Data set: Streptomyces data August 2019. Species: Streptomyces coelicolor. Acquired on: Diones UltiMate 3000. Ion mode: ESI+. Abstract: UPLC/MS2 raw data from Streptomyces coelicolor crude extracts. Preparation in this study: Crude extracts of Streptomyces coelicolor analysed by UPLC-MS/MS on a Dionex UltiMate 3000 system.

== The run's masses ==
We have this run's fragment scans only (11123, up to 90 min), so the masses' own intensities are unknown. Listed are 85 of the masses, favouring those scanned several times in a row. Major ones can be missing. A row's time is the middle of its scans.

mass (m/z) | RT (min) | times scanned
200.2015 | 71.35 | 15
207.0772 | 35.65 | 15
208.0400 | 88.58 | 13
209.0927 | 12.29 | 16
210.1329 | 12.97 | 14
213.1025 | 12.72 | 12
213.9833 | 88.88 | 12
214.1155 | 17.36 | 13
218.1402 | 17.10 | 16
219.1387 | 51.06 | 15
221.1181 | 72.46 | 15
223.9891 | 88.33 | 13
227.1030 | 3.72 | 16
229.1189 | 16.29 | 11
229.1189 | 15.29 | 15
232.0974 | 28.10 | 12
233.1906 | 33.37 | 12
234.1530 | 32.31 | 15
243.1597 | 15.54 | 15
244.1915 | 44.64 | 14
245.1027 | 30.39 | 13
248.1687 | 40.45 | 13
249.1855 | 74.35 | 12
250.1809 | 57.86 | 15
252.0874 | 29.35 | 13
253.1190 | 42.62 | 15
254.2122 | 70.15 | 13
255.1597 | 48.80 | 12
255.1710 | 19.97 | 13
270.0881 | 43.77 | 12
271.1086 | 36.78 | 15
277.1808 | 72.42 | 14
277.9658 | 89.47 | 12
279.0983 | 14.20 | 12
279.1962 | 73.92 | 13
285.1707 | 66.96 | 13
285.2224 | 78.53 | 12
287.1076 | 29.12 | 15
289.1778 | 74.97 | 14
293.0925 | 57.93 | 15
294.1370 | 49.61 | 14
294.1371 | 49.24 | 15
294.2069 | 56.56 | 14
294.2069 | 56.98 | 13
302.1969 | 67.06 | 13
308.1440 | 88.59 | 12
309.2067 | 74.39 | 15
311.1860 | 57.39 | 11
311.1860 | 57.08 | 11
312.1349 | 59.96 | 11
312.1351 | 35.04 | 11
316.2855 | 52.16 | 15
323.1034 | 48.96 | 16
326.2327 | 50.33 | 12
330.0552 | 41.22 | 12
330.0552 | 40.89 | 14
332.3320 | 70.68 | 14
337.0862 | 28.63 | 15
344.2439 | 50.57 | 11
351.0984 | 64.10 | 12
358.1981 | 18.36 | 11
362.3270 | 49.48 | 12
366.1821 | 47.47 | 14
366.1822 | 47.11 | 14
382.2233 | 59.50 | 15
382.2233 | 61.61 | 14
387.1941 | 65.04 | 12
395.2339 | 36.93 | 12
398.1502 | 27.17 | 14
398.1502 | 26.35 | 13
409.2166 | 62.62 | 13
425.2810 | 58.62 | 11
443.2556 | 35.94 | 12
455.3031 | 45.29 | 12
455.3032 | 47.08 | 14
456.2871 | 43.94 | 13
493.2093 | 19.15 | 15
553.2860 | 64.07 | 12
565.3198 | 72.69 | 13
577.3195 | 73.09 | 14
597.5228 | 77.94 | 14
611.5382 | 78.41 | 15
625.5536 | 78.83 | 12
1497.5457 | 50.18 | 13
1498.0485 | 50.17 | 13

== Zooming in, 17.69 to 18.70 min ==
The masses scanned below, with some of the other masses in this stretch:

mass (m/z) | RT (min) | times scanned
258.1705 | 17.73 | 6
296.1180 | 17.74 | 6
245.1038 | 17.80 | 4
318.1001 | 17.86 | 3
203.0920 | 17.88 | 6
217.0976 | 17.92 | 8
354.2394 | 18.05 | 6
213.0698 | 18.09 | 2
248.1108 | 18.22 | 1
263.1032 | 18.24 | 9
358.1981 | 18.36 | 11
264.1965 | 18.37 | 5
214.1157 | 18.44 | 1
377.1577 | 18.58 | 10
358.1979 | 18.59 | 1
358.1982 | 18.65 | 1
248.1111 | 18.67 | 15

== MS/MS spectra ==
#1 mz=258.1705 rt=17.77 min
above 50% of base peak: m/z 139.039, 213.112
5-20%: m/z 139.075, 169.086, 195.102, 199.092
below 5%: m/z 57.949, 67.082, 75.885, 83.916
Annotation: Ion C13H24NO4+, likely [M+NH4]+ of C13H20O4; structure open. (p = 0.72).
Assigned peaks:
139.039 = C7H7O3+
139.075 = C8H11O2+
169.086 = C9H13O3+ (loss of C4H11NO)
195.102 = C11H15O3+
213.112 = C11H17O4+ (loss of C2H7N)

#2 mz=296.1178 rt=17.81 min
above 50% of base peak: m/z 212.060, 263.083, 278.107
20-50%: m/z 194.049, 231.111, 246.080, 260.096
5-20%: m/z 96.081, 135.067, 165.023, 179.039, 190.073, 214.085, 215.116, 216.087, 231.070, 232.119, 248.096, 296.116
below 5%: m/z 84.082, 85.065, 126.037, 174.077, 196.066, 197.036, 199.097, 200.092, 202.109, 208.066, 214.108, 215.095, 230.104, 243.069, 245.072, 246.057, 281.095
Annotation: Tentative composition C12H18N5O2S+. (p = 0.81).
Assigned peaks:
96.081 = C6H10N+
135.067 = C6H7N4+
165.023 = C6H5N4S+
179.039 = C7H7N4S+
190.073 = C8H8N5O+
194.049 = C7H8N5S+
196.066 = C7H10N5S+
212.060 = C7H10N5OS+ (loss of C5H8O)
215.116 = C11H13N5+•
231.070 = C11H11N4S+
231.111 = C11H13N5O+•
232.119 = C11H14N5O+ (loss of CH4OS)
246.080 = C11H12N5S+
248.096 = C11H14N5S+ (loss of CH4O2)
260.096 = C12H14N5S+ (loss of 2 H2O)
263.083 = C11H13N5OS+•
278.107 = C12H16N5OS+ (loss of H2O)
296.116 = C12H18N5O2S+ precursor

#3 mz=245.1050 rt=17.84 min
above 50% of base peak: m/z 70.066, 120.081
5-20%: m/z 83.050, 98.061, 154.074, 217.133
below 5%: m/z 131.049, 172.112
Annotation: By mass alone: 120.081 C8H10N+, 98.061 C5H8NO+.

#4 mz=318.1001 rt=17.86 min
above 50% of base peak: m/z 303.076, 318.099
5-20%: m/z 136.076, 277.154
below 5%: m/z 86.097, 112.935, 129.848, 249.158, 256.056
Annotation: Tentative composition C12H17N5NaO2S+. Another ion of the same compound would help confirm this. (p = 0.80).
Assigned peaks:
86.097 = C5H12N+
136.076 = C8H10NO+
303.076 = C11H14N5NaO2S+•
318.099 = C12H17N5NaO2S+ precursor

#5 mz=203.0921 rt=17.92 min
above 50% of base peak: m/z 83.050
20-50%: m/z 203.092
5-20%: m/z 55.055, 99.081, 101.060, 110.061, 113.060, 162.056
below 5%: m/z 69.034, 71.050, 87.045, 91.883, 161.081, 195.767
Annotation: Ion C9H15O5+, likely [M+H]+ of C9H14O5; structure open. (p = 0.72). Likely class: Carboxylic acids and derivatives.
Assigned peaks:
55.055 = C4H7+
83.050 = C5H7O+
87.045 = C4H7O2+
99.081 = C6H11O+
101.060 = C5H9O2+
113.060 = C6H9O2+ (loss of C3H6O3)
203.092 = C9H15O5+ precursor
Structure candidates, most likely first:
CC(=O)OCC12COC(C)(OC1)OC2 as [M+H]+, p=14%
[3-(acetyloxymethyl)oxetan-3-yl]methyl acetate, CC(=O)OCC1(COC(C)=O)COC1 as [M+H]+, p=14%
CC(=O)OCC(CO)(CO)COC(C)=O as [M+H-H2O]+, p=10%
none of these, p=62%

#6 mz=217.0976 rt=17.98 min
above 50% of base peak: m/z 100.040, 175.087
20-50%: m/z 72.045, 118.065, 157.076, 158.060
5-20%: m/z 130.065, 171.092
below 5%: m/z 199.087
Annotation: [M+H]+ of C12H12N2O2; a weak lead is N-Acetyl-beta-oxotryptamine, CC(=O)NCC(=O)c1c[nH]c2ccccc12 or something close to it. (p = 0.52). Likely class: Indoles and derivatives.
Assigned peaks:
72.045 = C3H6NO+
100.040 = C4H6NO2+
118.065 = C8H8N+ (loss of C4H5NO2)
130.065 = C9H8N+ (loss of C3H5NO2)
157.076 = C10H9N2+ (loss of C2H4O2)
158.060 = C10H8NO+ (loss of C2H5NO)
171.092 = C11H11N2+ (loss of CH2O2)
175.087 = C10H11N2O+ (loss of C2H2O)
199.087 = C12H11N2O+ (loss of H2O)
Structure candidates for C12H12N2O2 [M+H]+, most likely first:
N-Acetyl-beta-oxotryptamine, CC(=O)NCC(=O)c1c[nH]c2ccccc12, p=50%
none of these, p=50%

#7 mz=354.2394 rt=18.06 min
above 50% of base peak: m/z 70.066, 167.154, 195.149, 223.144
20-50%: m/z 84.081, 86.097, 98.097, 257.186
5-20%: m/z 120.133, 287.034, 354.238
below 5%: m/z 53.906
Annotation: Ion C18H32N3O4+, likely [M+H]+ of C18H31N3O4; structure open. (p = 0.94). Likely class: Carboxylic acids and derivatives.
Assigned peaks:
70.066 = C4H8N+
84.081 = C5H10N+
86.097 = C5H12N+
98.097 = C6H12N+
167.154 = C10H19N2+
195.149 = C11H19N2O+
223.144 = C12H19N2O2+
257.186 = C13H25N2O3+ (loss of C5H7NO)
354.238 = C18H32N3O4+ precursor

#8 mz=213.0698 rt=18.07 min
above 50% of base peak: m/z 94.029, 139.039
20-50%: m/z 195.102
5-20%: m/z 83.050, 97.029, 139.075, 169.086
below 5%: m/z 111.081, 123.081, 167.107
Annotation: By mass alone: 97.029 C5H5O2+, 94.029 C5H4NO+.

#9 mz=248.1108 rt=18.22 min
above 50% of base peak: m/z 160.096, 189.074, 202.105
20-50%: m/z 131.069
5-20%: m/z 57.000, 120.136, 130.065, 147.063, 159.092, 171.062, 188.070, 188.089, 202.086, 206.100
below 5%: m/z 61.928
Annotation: Precursor loses C2H2O to 206.100, CH2O2 to 202.105, C2H4O2 to 188.089. By mass alone: 130.065 C9H8N+.

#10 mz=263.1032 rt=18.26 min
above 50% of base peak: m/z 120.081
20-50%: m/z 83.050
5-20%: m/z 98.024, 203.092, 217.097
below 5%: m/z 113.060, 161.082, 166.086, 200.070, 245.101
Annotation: Ion C13H15N2O4+, likely [M+H]+ of C13H14N2O4; structure open. (p = 1.00). Likely class: Carboxylic acids and derivatives.
Assigned peaks:
83.050 = C5H7O+
98.024 = C4H4NO2+
113.060 = C6H9O2+
120.081 = C8H10N+
166.086 = C9H12NO2+ (loss of C4H3NO2)
217.097 = C12H13N2O2+ (loss of CH2O2)
Structure candidates for C13H14N2O4 [M+H]+, most likely first:
NC(=O)C=CC(=O)NC(Cc1ccccc1)C(=O)O (in silico), p=16%
none of these, p=84%

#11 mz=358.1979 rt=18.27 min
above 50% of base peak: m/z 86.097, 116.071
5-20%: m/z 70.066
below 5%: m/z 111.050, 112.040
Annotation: Ion C16H28N3O6+, likely [M+H]+ of C16H27N3O6; structure open. (p = 0.97). Likely class: Carboxylic acids and derivatives.
Assigned peaks:
70.066 = C4H8N+
86.097 = C5H12N+
116.071 = C5H10NO2+
Structure candidates for C16H27N3O6 [M+H]+, most likely first:
CCC(C)C(NC(=O)C(CO)NC(C)=O)C(=O)N1CCCC1C(=O)O (in silico), p=12%
none of these, p=88%

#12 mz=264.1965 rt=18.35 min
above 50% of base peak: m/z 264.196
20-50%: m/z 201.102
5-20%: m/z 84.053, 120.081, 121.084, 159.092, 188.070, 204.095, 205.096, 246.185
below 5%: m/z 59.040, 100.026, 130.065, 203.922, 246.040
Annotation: Tentative composition C16H26NO2+.

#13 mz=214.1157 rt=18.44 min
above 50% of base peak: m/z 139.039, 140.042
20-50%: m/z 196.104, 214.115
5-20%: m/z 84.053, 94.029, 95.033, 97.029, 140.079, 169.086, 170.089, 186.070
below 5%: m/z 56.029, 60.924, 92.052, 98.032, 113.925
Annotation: Ion formula C11H17O4+; adduct and structure open. What was isolated is the M+1 isotope of that ion.

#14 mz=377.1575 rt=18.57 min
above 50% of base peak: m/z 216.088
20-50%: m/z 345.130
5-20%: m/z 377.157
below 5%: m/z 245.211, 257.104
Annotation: Tentatively COC(=O)NC(CCc1c(C)nc2n(C)c3nc[nH]c3c(=O)n12)C(=O)OC (C16H20N6O5, [M+H]+). This scan alone may not settle the call. (p = 0.69).
Structure candidates for C16H20N6O5 [M+H]+, most likely first:
COC(=O)NC(CCc1c(C)nc2n(C)c3nc[nH]c3c(=O)n12)C(=O)OC, p=69%
none of these, p=31%

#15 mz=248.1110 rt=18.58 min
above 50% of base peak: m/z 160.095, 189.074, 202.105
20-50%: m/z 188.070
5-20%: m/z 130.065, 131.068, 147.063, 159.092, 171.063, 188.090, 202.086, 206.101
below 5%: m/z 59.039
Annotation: Precursor loses CH2O2 to 202.105, C2H4O2 to 188.090. By mass alone: 130.065 C9H8N+.

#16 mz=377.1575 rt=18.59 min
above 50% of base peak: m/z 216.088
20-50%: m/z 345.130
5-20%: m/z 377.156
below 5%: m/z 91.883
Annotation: Ion C16H21N6O5+, likely [M+H]+ of C16H20N6O5; structure open. (p = 0.72).
Assigned peaks:
345.130 = C15H17N6O4+ (loss of CH4O)
377.156 = C16H21N6O5+ precursor
Structure candidates for C16H20N6O5 [M+H]+, most likely first:
COC(=O)NC(CCc1c(C)nc2n(C)c3nc[nH]c3c(=O)n12)C(=O)OC, p=46%
none of these, p=54%

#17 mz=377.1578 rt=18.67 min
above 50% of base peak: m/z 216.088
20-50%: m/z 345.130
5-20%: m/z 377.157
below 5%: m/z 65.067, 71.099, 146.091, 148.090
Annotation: Tentative composition C16H21N6O5+. This scan alone may not settle the call. (p = 0.71).
Assigned peaks:
345.130 = C15H17N6O4+ (loss of CH4O)
377.157 = C16H21N6O5+ precursor
Structure candidates for C16H20N6O5 [M+H]+, most likely first:
COC(=O)NC(CCc1c(C)nc2n(C)c3nc[nH]c3c(=O)n12)C(=O)OC, p=29%
none of these, p=71%

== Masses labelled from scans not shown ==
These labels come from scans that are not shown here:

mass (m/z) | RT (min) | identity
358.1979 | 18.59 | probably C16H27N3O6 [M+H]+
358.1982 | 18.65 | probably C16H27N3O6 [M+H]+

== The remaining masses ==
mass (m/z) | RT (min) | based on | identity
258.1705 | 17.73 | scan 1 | probably C13H20O4 [M+NH4]+
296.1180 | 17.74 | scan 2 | tentatively C12H18N5O2S+
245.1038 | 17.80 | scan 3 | not assigned
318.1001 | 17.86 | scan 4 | tentatively C12H17N5NaO2S+
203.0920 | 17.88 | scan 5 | probably C9H14O5 [M+H]+
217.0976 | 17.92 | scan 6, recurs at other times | tentatively N-Acetyl-beta-oxotryptamine or an isomer, C12H12N2O2 [M+H]+ (perhaps background, or a peak's tail)
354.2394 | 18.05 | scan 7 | probably C18H31N3O4 [M+H]+
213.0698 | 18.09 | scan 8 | not assigned
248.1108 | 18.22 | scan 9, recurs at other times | not assigned (perhaps background, or a peak's tail)
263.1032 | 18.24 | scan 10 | probably C13H14N2O4 [M+H]+
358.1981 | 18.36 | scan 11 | probably C16H27N3O6 [M+H]+
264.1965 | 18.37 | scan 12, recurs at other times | tentatively C16H26NO2+ (perhaps background, or a peak's tail)
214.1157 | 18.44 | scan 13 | perhaps an isotope peak of C11H17O4+
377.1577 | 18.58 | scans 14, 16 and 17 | tentatively COC(=O)NC(CCc1c(C)nc2n(C)c3nc[nH]c3c(=O)n12)C(=O)OC, C16H20N6O5 [M+H]+
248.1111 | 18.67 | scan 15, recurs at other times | not assigned (perhaps background, or a peak's tail)